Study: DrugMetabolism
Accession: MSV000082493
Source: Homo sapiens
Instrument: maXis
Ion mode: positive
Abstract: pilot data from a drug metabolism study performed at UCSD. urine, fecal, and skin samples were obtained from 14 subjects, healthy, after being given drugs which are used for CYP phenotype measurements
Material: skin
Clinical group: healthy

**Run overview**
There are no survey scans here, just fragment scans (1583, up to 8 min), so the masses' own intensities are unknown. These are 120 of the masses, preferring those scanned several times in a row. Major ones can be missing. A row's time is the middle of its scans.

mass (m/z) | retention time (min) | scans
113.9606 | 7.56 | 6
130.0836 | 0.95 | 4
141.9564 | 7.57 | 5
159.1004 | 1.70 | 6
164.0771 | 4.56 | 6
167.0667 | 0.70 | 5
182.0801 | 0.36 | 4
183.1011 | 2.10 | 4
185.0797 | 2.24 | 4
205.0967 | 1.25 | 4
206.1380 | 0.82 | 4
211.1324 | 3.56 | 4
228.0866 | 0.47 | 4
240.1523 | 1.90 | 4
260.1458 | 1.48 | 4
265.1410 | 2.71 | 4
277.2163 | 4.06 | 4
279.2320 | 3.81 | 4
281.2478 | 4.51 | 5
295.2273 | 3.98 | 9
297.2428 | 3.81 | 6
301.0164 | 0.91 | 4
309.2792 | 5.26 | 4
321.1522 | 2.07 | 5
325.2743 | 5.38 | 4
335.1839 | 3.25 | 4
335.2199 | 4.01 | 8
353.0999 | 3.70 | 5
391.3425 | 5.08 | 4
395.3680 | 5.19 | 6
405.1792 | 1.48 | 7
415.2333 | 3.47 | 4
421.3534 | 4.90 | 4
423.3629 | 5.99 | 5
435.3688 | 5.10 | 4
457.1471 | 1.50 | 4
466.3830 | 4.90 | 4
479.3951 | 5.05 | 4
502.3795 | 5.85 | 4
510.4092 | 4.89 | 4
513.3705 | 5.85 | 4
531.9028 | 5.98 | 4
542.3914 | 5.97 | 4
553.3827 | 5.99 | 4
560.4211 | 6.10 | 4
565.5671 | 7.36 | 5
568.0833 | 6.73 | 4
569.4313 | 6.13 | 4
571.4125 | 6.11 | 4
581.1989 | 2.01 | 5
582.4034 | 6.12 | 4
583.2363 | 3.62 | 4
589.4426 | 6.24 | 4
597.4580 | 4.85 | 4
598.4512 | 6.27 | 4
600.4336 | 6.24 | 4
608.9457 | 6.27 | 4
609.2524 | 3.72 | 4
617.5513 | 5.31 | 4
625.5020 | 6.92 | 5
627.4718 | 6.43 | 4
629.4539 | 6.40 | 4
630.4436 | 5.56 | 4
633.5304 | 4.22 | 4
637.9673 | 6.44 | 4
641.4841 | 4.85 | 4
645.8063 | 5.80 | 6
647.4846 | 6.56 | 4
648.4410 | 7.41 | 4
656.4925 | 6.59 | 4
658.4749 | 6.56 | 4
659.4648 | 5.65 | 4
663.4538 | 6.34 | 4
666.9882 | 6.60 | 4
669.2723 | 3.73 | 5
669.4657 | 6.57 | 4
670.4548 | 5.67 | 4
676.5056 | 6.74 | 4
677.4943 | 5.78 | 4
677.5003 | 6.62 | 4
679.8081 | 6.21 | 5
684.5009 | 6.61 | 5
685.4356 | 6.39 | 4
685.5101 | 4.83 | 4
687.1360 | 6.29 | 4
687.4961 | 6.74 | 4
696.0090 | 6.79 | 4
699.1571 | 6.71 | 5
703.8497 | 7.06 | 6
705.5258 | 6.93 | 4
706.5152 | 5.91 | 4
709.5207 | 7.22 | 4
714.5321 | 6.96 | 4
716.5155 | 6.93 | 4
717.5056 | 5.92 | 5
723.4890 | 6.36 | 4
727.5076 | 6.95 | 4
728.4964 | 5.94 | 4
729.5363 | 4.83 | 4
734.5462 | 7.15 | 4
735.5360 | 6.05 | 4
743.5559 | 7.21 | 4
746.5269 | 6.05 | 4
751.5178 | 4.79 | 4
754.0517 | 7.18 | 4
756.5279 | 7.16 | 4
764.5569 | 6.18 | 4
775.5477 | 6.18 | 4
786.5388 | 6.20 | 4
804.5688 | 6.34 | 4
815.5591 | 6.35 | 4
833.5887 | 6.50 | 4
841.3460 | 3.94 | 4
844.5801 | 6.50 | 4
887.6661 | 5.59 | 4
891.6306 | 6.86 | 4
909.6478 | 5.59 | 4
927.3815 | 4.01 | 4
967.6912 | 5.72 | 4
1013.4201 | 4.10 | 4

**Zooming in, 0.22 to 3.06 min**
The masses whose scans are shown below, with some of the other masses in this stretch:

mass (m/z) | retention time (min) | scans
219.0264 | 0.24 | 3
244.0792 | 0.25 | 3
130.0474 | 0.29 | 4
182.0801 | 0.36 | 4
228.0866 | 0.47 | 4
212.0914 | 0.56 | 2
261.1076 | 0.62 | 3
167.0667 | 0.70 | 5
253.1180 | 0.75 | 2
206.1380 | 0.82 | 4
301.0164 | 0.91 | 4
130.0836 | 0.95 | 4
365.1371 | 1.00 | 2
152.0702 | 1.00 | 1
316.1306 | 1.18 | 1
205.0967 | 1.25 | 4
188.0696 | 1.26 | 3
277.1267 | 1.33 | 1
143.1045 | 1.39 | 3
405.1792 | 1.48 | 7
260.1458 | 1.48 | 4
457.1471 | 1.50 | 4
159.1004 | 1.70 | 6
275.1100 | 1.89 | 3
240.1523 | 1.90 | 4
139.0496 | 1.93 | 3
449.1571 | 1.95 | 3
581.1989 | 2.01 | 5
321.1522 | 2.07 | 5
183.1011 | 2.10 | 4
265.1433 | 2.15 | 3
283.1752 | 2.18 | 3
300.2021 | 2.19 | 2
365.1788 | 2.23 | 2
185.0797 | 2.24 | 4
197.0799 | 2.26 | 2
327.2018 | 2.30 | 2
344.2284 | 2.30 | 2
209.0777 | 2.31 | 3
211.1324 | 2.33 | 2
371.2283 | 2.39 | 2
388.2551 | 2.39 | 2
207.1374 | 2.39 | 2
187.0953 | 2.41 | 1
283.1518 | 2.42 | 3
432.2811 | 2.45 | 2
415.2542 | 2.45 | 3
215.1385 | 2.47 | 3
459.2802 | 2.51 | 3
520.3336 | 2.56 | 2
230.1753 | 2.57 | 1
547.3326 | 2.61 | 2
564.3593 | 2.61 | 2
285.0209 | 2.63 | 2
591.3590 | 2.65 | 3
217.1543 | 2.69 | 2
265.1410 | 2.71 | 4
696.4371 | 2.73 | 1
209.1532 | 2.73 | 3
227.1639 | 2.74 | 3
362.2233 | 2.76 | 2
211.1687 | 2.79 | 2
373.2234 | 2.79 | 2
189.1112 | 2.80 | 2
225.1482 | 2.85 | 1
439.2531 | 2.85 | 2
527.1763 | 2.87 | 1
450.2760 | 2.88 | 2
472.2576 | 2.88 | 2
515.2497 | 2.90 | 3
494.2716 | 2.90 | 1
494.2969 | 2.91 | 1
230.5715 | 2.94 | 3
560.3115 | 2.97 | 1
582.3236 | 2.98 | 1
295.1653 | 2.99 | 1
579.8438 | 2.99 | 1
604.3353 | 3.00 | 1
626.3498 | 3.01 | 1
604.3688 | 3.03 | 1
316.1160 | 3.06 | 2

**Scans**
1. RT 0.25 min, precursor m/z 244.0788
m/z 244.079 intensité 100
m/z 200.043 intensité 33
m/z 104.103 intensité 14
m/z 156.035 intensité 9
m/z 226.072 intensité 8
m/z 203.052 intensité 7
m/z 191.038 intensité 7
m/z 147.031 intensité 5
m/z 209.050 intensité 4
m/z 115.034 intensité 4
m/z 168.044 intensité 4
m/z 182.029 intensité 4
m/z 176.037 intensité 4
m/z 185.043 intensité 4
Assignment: Ion formula C8H15NNaO6+; adduct and structure open. This ion alone may not settle the call.

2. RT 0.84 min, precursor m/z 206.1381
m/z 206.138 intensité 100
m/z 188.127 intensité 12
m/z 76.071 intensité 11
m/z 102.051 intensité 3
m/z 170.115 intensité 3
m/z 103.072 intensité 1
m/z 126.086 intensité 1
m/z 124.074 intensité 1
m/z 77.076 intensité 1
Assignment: C9H19NO4, seen as [M+H]+. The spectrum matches Dexpanthenol, CC(C)(CO)C(O)C(=O)NCCCO (MSI level 2). Regioisomers cannot be ruled out by MS2. Compound class: Lipids and lipid-like molecules > Fatty Acyls.
Assigned peaks:
- 206.138: precursor
- 188.127: C9H18NO3+ (loss of H2O)
- 170.115: C9H16NO2+ (loss of 2 H2O)
- 124.074: C7H10NO+

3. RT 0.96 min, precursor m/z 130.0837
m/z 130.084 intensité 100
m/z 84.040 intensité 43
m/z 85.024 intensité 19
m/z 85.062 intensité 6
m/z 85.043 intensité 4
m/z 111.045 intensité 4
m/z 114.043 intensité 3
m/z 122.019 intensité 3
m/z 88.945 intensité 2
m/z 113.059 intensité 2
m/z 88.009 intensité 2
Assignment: Precursor loses CH3NO to 85.062, C2H6O to 84.040. No formula scored well. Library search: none.

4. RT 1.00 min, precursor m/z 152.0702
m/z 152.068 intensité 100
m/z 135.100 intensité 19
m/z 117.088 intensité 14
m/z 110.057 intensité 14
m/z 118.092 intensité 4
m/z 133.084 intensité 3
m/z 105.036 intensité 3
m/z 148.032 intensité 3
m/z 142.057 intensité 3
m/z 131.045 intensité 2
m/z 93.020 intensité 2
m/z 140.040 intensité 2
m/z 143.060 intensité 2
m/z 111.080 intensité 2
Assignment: Ion formula probably C8H10NO2+.

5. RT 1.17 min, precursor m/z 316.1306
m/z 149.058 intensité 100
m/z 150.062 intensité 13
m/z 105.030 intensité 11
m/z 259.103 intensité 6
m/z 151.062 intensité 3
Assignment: Candidate ion formulas, none certain: C16H18N3O4+, score 0.17. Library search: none.

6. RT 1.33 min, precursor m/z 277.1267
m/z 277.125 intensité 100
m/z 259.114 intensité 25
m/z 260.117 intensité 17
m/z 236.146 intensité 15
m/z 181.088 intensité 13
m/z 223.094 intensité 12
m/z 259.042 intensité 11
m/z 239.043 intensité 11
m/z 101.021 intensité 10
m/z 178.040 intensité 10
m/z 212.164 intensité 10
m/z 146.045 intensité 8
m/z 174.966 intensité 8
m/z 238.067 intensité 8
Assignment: Precursor loses H2O to 259.114, 3 H2O to 223.094. No formula scored well. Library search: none.

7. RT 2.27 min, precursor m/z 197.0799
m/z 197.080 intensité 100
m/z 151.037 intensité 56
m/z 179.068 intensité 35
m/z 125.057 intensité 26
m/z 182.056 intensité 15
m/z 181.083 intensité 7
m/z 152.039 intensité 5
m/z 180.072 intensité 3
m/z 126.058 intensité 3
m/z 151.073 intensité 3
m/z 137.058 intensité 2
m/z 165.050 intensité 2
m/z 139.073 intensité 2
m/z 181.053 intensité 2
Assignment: Ion formula C10H13O4+; adduct and structure open. Estimated probability 1.00. Class: Organooxygen compounds.
Assigned peaks:
- 197.080: precursor
- 179.068: C10H11O3+ (loss of H2O)
- 151.073: C9H11O2+ (loss of CH2O2)
- 151.037: C8H7O3+ (loss of C2H6O)
- 125.057: C7H9O2+ (loss of C3H4O2)

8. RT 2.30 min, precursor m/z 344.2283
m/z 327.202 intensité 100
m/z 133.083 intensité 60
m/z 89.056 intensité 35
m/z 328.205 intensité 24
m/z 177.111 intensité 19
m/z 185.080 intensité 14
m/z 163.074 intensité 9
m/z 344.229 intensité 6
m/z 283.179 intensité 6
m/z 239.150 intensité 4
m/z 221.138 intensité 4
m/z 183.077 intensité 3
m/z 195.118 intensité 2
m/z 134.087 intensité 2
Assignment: C14H30O8, seen as [M+NH4]+; assigned to heptaethylene glycol, OCCOCCOCCOCCOCCOCCOCCO. Estimated probability 0.97.
Chance of each structure for C14H30O8 [M+NH4]+:
- heptaethylene glycol, OCCOCCOCCOCCOCCOCCOCCO, p=0.97
- none of these, p=0.03
Assigned peaks:
- 344.229: precursor
- 327.202: C14H31O8+ (loss of NH3)
- 185.080: C9H13O4+
- 177.111: C8H17O4+ (*CCOCCOCCOCCO)
- 163.074: C10H11O2+
- 133.083: C6H13O3+ (*CCOCCOCCO)

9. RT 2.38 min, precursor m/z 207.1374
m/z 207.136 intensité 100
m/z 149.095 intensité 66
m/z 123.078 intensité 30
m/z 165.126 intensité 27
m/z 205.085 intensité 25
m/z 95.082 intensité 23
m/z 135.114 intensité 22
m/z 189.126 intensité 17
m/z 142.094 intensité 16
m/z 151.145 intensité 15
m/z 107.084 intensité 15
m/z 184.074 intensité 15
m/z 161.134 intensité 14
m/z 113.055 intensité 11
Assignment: Ion formula C13H19O2+; adduct and structure open. Estimated probability 0.99.
Chance of each structure for C13H18O2 [M+H]+:
- 4-Oxo-b-ionone, CC(=O)C=CC1=C(C)C(=O)CCC1(C)C, p=0.38
- CC1=C2CC(C)CC(=O)C2(C)CCC1=O, p=0.09
- CC1=C(C2(C)CC2)C(=O)CC(C)(C)C1=O, p=0.06
- none of these, p=0.47
Assigned peaks:
- 207.136: precursor
- 189.126: C13H17O+ (loss of H2O)
- 165.126: C11H17O+ (loss of C2H2O)
- 151.145: C11H19+ (loss of C2O2)
- 149.095: C10H13O+ (loss of C3H6O)
- 135.114: C10H15+ (loss of C3H4O2)
- 123.078: C8H11O+ (loss of C5H8O)
- 107.084: C8H11+

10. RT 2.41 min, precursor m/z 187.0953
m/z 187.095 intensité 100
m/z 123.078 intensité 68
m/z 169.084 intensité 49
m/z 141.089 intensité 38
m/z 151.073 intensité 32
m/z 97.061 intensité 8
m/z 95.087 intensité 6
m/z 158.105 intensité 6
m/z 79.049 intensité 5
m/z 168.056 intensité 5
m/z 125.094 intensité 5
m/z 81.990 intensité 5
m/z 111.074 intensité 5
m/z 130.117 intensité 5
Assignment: C9H15O4+; most likely C9H14O4 as [M+H]+. No structure assigned. Estimated probability 0.92.
Assigned peaks:
- 187.095: precursor
- 169.084: C9H13O3+ (loss of H2O)
- 151.073: C9H11O2+ (loss of 2 H2O)
- 141.089: C8H13O2+ (loss of CH2O2)
- 125.094: C8H13O+ (loss of CH2O3)
- 123.078: C8H11O+ (loss of CH2O2 + H2O)

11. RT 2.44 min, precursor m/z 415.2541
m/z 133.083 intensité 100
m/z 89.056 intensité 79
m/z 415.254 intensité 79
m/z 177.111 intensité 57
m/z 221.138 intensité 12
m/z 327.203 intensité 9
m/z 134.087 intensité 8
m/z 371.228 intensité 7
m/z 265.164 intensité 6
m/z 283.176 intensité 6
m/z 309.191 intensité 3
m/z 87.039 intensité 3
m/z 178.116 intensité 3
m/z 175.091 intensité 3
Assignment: C18H38O10, seen as [M+H]+. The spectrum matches Nonaethylene glycol, C(COCCOCCOCCOCCOCCOCCO)OCCOCCO (MSI level 2).
Assigned peaks:
- 415.254: precursor
- 371.228: C16H35O9+ (loss of C2H4O)
- 309.191: C14H29O7+ (*CCOCCOCCOCCOCCOCCOCCO)
- 265.164: C12H25O6+ (*CCOCCOCCOCCOCCOCCO)
- 221.138: C10H21O5+ (*CCOCCOCCOCCOCCO)
- 177.111: C8H17O4+ (*CCOCCOCCOCCO)
- 133.083: C6H13O3+ (*CCOCCOCCO)

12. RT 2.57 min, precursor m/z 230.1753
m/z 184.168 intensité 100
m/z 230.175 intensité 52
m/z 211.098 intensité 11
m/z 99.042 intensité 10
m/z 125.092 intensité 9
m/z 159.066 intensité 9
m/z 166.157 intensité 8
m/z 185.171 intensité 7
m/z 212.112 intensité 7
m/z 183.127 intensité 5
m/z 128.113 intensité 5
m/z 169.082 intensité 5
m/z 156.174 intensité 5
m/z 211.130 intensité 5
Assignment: C12H24NO3+; most likely C12H23NO3 as [M+H]+. No structure assigned. Estimated probability 0.91.
Assigned peaks:
- 230.175: precursor
- 184.168: C11H22NO+ (loss of CH2O2)
- 166.157: C11H20N+ (loss of CH2O2 + H2O)
- 156.174: C10H22N+ (loss of C2H2O3)

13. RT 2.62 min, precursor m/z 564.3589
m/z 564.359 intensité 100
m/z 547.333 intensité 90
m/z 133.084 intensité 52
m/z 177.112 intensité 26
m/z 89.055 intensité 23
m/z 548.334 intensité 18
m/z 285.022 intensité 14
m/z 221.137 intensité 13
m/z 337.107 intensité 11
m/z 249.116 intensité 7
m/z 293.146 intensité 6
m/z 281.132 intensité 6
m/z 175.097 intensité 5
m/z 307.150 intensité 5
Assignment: C24H50O13, seen as [M+NH4]+; assigned to dodecaethylene glycol, OCCOCCOCCOCCOCCOCCOCCOCCOCCOCCOCCOCCO. Estimated probability 0.93. Class: Organooxygen compounds.
Chance of each structure for C24H50O13 [M+NH4]+:
- dodecaethylene glycol, OCCOCCOCCOCCOCCOCCOCCOCCOCCOCCOCCOCCO, p=0.93
- none of these, p=0.07
Assigned peaks:
- 564.359: precursor
- 547.333: C24H51O13+ (loss of NH3)
- 307.150: C17H23O5+
- 221.137: C10H21O5+ (*CCOCCOCCOCCOCCO)
- 177.112: C8H17O4+ (*CCOCCOCCOCCO)
- 133.084: C6H13O3+ (*CCOCCOCCO)

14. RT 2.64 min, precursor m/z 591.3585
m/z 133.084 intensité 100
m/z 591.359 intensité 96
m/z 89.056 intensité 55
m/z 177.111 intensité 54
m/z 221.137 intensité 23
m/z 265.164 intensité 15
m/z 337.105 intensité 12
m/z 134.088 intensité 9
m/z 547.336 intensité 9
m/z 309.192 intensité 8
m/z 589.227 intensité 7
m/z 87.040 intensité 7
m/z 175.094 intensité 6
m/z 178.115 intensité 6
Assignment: C26H54O14, seen as [M+H]+; assigned to HO-PEG13-OH, OCCOCCOCCOCCOCCOCCOCCOCCOCCOCCOCCOCCOCCO. Estimated probability 0.91. Class: Organooxygen compounds.
Chance of each structure for C26H54O14 [M+H]+:
- HO-PEG13-OH, OCCOCCOCCOCCOCCOCCOCCOCCOCCOCCOCCOCCOCCO, p=0.91
- none of these, p=0.09
Assigned peaks:
- 591.359: precursor
- 265.164: C12H25O6+ (*CCOCCOCCOCCOCCOCCO)
- 221.137: C10H21O5+ (*CCOCCOCCOCCOCCO)
- 177.111: C8H17O4+ (*CCOCCOCCOCCO)
- 175.094: C8H15O4+
- 133.084: C6H13O3+ (*CCOCCOCCO)

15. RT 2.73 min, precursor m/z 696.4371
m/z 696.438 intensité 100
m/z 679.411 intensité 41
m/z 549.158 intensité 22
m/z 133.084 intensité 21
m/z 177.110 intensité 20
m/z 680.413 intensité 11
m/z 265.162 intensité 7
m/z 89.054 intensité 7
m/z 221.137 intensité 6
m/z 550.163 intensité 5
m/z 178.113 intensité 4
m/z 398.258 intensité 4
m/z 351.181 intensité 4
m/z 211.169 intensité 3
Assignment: C30H62O16, seen as [M+NH4]+; assigned to HO-PEG15-OH, OCCOCCOCCOCCOCCOCCOCCOCCOCCOCCOCCOCCOCCOCCOCCO. Estimated probability 1.00. Class: Organooxygen compounds.
Chance of each structure for C30H62O16 [M+NH4]+:
- HO-PEG15-OH, OCCOCCOCCOCCOCCOCCOCCOCCOCCOCCOCCOCCOCCOCCOCCO, p=1.00
- none of these, p=0.00
Assigned peaks:
- 696.438: precursor
- 679.411: C30H63O16+ (loss of NH3)
- 265.162: C12H25O6+ (*CCOCCOCCOCCOCCOCCO)
- 221.137: C10H21O5+ (*CCOCCOCCOCCOCCO)
- 211.169: C13H23O2+
- 177.110: C8H17O4+ (*CCOCCOCCOCCO)
- 133.084: C6H13O3+ (*CCOCCOCCO)

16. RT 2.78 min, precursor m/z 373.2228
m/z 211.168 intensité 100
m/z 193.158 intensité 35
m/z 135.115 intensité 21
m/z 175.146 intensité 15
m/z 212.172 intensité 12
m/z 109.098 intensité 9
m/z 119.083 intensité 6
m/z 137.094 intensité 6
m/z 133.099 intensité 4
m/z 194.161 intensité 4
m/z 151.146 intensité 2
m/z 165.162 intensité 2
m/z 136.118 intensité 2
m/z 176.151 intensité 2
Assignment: Ion formula C19H33O7+; adduct and structure open. Estimated probability 1.00. Class: Fatty Acyls.
Assigned peaks:
- 211.168: C13H23O2+
- 193.158: C13H21O+
- 175.146: C13H19+
- 137.094: C9H13O+
- 135.115: C10H15+
- 133.099: C10H13+
- 119.083: C9H11+

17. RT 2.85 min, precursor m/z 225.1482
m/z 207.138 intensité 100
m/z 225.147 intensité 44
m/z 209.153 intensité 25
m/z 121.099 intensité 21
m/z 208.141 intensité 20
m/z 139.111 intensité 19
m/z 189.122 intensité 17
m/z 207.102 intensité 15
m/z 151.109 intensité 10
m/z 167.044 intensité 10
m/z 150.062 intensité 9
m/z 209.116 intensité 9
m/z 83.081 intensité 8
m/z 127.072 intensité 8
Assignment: Ion formula C13H21O3+; adduct and structure open. Estimated probability 0.94.
Assigned peaks:
- 225.147: precursor
- 209.116: C12H17O3+ (loss of CH4)
- 207.138: C13H19O2+ (loss of H2O)
- 151.109: C10H15O+ (loss of C3H6O2)
- 139.111: C9H15O+ (loss of C4H6O2)
- 121.099: C9H13+

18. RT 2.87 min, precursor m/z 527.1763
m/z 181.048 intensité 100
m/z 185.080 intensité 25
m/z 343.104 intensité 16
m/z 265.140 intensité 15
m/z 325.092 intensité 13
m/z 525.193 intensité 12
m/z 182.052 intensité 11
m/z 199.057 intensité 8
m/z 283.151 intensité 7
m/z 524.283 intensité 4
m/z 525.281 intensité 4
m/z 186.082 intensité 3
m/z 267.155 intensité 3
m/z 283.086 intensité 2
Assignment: Tentatively COc1cc(C(=O)OCC2OC(Oc3cc(OC)c(OC)c(OC)c3)C(O)C(O)C2O)cc(OC)c1O or a related isomer (C24H30O13, [M+H]+). Estimated probability 0.52. Class: Tannins.
Chance of each structure for C24H30O13 [M+H]+:
- COc1cc(C(=O)OCC2OC(Oc3cc(OC)c(OC)c(OC)c3)C(O)C(O)C2O)cc(OC)c1O, p=0.12
- COc1cc(OC)c(OC2OC(COC(=O)c3cc(OC)c(O)c(OC)c3)C(O)C(O)C2O)c(OC)c1 (in silico), p=0.04
- none of these, p=0.84
Assigned peaks:
- 325.092: C15H17O8+
- 283.151: C15H23O5+
- 265.140: C15H21O4+
- 199.057: C9H11O5+
- 185.080: C9H13O4+
- 181.048: C9H9O4+

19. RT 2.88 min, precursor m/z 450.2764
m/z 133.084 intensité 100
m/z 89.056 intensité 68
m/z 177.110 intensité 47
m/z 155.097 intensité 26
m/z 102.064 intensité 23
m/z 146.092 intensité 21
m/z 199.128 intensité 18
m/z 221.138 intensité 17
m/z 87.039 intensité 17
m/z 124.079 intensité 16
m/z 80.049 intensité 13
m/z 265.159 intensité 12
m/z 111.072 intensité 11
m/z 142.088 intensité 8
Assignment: Fragments with one fitting formula: 102.064 C3H8N3O+, 80.049 C5H6N+. No formula scored well. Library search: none.

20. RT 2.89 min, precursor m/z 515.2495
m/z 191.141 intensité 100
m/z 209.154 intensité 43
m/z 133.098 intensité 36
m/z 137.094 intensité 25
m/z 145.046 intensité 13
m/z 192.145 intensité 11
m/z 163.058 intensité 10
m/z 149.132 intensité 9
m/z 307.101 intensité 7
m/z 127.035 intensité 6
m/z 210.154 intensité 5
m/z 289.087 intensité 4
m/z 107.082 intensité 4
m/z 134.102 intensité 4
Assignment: C25H39O11+; most likely C25H38O11 as [M+H]+. No structure assigned. Estimated probability 0.86. Class: Saccharolipids.
Chance of each structure for C25H38O11 [M+H]+:
- CC1=CC(=O)CC(C)(C)C1C=CC(C)OC1OC(CO)C(O)C(OC(=O)CC(C)(O)CC(=O)O)C1O (in silico), p=0.09
- CC1=CC(=O)CC(C)(C)C1C=CC(C)OC1OC(COC(=O)CC(C)(O)CC(=O)O)C(O)C(O)C1O (in silico), p=0.09
- none of these, p=0.82
Assigned peaks:
- 307.101: C12H19O9+
- 289.087: C12H17O8+
- 209.154: C13H21O2+
- 191.141: C13H19O+
- 163.058: C6H11O5+
- 149.132: C11H17+
- 137.094: C9H13O+

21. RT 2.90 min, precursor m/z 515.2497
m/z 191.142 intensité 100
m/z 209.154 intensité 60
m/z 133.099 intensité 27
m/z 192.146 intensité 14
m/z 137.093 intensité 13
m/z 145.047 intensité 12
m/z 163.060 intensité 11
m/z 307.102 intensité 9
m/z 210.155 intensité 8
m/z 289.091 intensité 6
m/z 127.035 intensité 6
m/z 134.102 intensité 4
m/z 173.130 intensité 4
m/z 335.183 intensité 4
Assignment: C25H39O11+; most likely C25H38O11 as [M+H]+. No structure assigned. Estimated probability 0.85.
Chance of each structure for C25H38O11 [M+H]+:
- CC1=CC(=O)CC(C)(C)C1C=CC(C)OC1OC(CO)C(O)C(OC(=O)CC(C)(O)CC(=O)O)C1O (in silico), p=0.09
- CC1=CC(=O)CC(C)(C)C1C=CC(C)OC1OC(COC(=O)CC(C)(O)CC(=O)O)C(O)C(O)C1O (in silico), p=0.09
- none of these, p=0.82
Assigned peaks:
- 307.102: C12H19O9+
- 289.091: C12H17O8+
- 209.154: C13H21O2+
- 191.142: C13H19O+
- 163.060: C6H11O5+
- 145.047: C6H9O4+
- 133.099: C10H13+

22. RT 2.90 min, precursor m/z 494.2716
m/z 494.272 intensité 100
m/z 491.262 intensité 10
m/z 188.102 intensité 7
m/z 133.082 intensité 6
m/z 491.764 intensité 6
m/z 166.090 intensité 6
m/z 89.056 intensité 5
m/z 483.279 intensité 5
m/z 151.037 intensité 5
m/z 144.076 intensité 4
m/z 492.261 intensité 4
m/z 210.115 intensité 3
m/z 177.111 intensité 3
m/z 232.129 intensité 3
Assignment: Ion formula probably C26H40NO8+. This ion alone may not settle the call.

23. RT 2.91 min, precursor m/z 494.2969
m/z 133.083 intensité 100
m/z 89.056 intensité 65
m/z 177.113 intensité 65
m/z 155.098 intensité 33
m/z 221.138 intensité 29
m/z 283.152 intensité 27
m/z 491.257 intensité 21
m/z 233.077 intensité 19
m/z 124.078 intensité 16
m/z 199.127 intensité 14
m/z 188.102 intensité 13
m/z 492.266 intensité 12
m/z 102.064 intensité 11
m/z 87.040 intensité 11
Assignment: Ion formula probably C27H44NO5S+. This scan alone may not settle the call. Estimated probability 0.53.
Assigned peaks:
- 283.152: C15H23O5+
- 233.077: C13H13O4+

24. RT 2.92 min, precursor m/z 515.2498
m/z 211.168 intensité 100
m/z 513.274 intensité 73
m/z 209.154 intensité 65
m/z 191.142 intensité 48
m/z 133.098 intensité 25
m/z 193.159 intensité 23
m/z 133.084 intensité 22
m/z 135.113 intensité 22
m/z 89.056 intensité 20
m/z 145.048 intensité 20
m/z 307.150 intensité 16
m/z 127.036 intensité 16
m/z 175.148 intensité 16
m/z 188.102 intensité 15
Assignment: Ion formula probably C25H39O11+. Estimated probability 0.76.
Assigned peaks:
- 307.150: C17H23O5+
- 211.168: C13H23O2+
- 209.154: C13H21O2+
- 193.159: C13H21O+
- 191.142: C13H19O+
- 175.148: C13H19+
- 145.048: C6H9O4+
- 133.084: C6H13O3+

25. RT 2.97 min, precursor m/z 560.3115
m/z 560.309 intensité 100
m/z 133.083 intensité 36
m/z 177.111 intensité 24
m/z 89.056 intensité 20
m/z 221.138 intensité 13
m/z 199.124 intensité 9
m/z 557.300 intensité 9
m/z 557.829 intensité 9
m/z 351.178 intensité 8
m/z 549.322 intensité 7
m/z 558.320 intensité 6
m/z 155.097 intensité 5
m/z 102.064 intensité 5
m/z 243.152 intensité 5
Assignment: Ion formula probably C27H46NO11+. This ion alone may not settle the call. Estimated probability 0.70.
Assigned peaks:
- 560.309: precursor
- 351.178: C19H27O6+
- 221.138: C10H21O5+
- 177.111: C8H17O4+
- 133.083: C6H13O3+

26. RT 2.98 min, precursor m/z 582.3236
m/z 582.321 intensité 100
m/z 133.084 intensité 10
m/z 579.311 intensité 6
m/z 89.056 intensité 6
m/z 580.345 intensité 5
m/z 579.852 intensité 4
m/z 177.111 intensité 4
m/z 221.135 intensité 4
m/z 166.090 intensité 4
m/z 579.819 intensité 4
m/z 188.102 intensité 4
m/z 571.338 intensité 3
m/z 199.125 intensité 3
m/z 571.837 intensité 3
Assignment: No formula scored well. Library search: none.

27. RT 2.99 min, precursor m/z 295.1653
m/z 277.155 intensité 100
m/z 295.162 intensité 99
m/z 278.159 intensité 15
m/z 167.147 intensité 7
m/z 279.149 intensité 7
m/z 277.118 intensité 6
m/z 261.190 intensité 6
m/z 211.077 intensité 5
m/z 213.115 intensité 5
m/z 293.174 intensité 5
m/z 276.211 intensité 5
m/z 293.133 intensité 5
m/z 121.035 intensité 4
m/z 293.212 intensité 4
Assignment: Precursor loses H2O to 277.155. Candidate ion formulas, none certain: C15H23N2O4+, score 0.76. The first would be C15H22N2O4 as [M+H]+. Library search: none.

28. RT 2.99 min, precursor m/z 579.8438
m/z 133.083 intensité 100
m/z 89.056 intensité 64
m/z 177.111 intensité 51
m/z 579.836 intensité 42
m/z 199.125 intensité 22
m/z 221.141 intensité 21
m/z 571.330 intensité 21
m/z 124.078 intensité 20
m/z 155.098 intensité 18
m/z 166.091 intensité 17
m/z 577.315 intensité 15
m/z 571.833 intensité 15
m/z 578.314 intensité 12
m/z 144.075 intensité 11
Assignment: No formula scored well. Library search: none.

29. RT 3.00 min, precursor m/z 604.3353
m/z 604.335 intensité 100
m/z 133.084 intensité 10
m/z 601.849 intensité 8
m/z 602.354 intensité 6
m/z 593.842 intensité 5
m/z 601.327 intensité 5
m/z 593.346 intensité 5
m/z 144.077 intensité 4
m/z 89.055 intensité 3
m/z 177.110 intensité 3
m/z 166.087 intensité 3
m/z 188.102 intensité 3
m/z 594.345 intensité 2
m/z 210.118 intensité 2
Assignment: No formula scored well. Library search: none.

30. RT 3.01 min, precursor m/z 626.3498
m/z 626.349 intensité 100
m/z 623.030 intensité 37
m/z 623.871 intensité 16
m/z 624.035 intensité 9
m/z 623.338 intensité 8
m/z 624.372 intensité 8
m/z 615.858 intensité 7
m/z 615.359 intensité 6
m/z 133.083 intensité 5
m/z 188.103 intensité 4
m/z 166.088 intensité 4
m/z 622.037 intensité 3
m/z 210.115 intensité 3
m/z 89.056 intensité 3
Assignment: Ion formula probably C32H52NO11+. This scan alone may not settle the call.

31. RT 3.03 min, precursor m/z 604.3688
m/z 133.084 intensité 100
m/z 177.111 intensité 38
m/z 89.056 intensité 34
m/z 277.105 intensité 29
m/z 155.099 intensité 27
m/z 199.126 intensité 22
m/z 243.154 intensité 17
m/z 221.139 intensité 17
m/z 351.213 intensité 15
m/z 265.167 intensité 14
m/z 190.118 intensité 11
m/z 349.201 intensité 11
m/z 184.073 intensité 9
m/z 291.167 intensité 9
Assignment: No formula scored well. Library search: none.

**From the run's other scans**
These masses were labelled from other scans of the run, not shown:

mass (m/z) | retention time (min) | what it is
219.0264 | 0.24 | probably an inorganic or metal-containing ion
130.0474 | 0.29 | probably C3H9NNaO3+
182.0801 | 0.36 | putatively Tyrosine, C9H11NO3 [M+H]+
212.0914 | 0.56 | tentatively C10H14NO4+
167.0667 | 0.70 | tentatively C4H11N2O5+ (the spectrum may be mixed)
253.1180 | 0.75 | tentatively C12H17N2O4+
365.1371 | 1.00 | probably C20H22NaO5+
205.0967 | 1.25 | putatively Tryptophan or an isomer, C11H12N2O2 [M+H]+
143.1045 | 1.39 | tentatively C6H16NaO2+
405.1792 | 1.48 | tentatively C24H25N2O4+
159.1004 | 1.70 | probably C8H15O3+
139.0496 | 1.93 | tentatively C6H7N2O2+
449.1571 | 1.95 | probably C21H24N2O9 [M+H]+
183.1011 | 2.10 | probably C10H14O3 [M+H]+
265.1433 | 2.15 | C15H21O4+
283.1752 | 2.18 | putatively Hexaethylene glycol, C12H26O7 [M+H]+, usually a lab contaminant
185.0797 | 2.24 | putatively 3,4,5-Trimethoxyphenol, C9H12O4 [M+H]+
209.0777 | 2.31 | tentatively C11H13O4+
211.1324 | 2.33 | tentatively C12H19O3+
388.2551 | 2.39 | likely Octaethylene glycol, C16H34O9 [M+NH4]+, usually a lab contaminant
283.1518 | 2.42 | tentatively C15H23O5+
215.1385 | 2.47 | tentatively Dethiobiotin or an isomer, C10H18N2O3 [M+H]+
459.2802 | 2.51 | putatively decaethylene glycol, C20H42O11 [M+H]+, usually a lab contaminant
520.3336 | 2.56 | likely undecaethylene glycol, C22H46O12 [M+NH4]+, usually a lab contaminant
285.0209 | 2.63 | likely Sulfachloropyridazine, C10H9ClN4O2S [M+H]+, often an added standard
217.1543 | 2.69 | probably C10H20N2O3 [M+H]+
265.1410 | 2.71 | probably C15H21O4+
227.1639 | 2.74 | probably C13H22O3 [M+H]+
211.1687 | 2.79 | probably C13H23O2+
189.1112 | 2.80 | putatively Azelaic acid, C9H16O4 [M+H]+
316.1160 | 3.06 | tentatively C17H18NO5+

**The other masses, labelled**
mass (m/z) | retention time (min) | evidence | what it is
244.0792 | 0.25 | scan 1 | probably C8H15NNaO6+
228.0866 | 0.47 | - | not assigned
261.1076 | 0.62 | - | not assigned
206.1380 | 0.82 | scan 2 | putatively Dexpanthenol, C9H19NO4 [M+H]+
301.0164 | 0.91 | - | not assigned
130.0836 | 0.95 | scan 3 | not assigned
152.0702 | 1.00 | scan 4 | tentatively C8H10NO2+
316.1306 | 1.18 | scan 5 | not assigned
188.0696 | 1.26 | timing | probably [M+H-NH3]+ of the molecule that gives 205.0967 (putatively Tryptophan or an isomer)
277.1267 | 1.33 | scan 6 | not assigned
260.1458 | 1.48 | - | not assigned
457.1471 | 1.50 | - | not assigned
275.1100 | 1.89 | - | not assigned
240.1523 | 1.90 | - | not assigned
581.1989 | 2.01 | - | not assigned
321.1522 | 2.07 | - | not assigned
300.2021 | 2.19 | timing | probably [M+NH4]+ of the molecule that gives 283.1752 (putatively Hexaethylene glycol), usually a lab contaminant
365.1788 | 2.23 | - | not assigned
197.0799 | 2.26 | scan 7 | C10H13O4+
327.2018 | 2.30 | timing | probably [M+H]+ of the molecule that gives 344.2284 (heptaethylene glycol), usually a lab contaminant
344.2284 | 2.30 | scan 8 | heptaethylene glycol, C14H30O8 [M+NH4]+, usually a lab contaminant
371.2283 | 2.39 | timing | probably [M+H]+ of the molecule that gives 388.2551 (likely Octaethylene glycol), usually a lab contaminant
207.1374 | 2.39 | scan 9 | C13H19O2+
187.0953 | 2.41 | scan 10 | probably C9H14O4 [M+H]+
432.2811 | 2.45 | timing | probably [M+NH4]+ of the molecule that gives 415.2542 (putatively Nonaethylene glycol), usually a lab contaminant
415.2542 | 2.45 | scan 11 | putatively Nonaethylene glycol, C18H38O10 [M+H]+, usually a lab contaminant
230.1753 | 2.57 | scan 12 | probably C12H23NO3 [M+H]+
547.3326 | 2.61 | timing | probably [M+H]+ of the molecule that gives 564.3593 (dodecaethylene glycol), usually a lab contaminant
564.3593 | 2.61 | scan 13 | dodecaethylene glycol, C24H50O13 [M+NH4]+, usually a lab contaminant
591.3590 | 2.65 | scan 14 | HO-PEG13-OH, C26H54O14 [M+H]+, usually a lab contaminant
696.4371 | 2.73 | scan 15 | HO-PEG15-OH, C30H62O16 [M+NH4]+, usually a lab contaminant
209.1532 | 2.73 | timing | probably [M+H-H2O]+ of the molecule that gives 227.1639 (C13H22O3)
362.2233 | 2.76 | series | likely an ethoxylated polymer, one of a series 44.026 Da apart in neutral mass
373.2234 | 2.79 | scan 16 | C19H33O7+
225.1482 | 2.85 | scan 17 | C13H21O3+
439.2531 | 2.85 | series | likely an ethoxylated polymer, one of a series 44.026 Da apart in neutral mass
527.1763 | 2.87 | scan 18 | tentatively COc1cc(C(=O)OCC2OC(Oc3cc(OC)c(OC)c(OC)c3)C(O)C(O)C2O)cc(OC)c1O or an isomer, C24H30O13 [M+H]+
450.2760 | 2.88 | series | likely an ethoxylated polymer, one of a series 44.026 Da apart in neutral mass
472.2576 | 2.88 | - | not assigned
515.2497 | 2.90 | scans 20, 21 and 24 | probably C25H38O11 [M+H]+
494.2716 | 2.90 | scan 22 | tentatively C26H40NO8+, in a PEG-type series, so probably a contaminant
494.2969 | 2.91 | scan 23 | tentatively C27H44NO5S+
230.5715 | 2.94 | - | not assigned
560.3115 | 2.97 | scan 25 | tentatively C27H46NO11+, in a PEG-type series, so probably a contaminant
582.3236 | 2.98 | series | likely an ethoxylated polymer, one of a series 44.026 Da apart in neutral mass
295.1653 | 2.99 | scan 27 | not assigned
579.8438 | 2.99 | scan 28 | not assigned
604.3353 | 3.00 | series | likely an ethoxylated polymer, one of a series 44.026 Da apart in neutral mass
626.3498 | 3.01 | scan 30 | tentatively C32H52NO11+, in a PEG-type series, so probably a contaminant
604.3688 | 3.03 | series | likely an ethoxylated polymer, one of a series 44.026 Da apart in neutral mass

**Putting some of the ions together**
- At 1.25 min, 2 masses probably come from one molecule, putatively Tryptophan or an isomer (C11H12N2O2): 205.0967 [M+H]+ and 188.0696 [M+H-NH3]+.
- At 2.18 min, 2 masses probably come from one molecule, putatively Hexaethylene glycol (C12H26O7), usually a lab contaminant: 283.1752 [M+H]+ and 300.2021 [M+NH4]+.
- At 2.30 min, 2 masses probably come from one molecule, heptaethylene glycol (C14H30O8), usually a lab contaminant: 344.2284 [M+NH4]+ and 327.2018 [M+H]+.
- At 2.39 min, 2 masses probably come from one molecule, likely Octaethylene glycol (C16H34O9), usually a lab contaminant: 388.2551 [M+NH4]+ and 371.2283 [M+H]+.
- At 2.45 min, 2 masses probably come from one molecule, putatively Nonaethylene glycol (C18H38O10), usually a lab contaminant: 415.2542 [M+H]+ and 432.2811 [M+NH4]+.
- At 2.61 min, 2 masses probably come from one molecule, dodecaethylene glycol (C24H50O13), usually a lab contaminant: 564.3593 [M+NH4]+ and 547.3326 [M+H]+.
- At 2.74 min, 2 masses probably come from one molecule, C13H22O3: 227.1639 [M+H]+ and 209.1532 [M+H-H2O]+.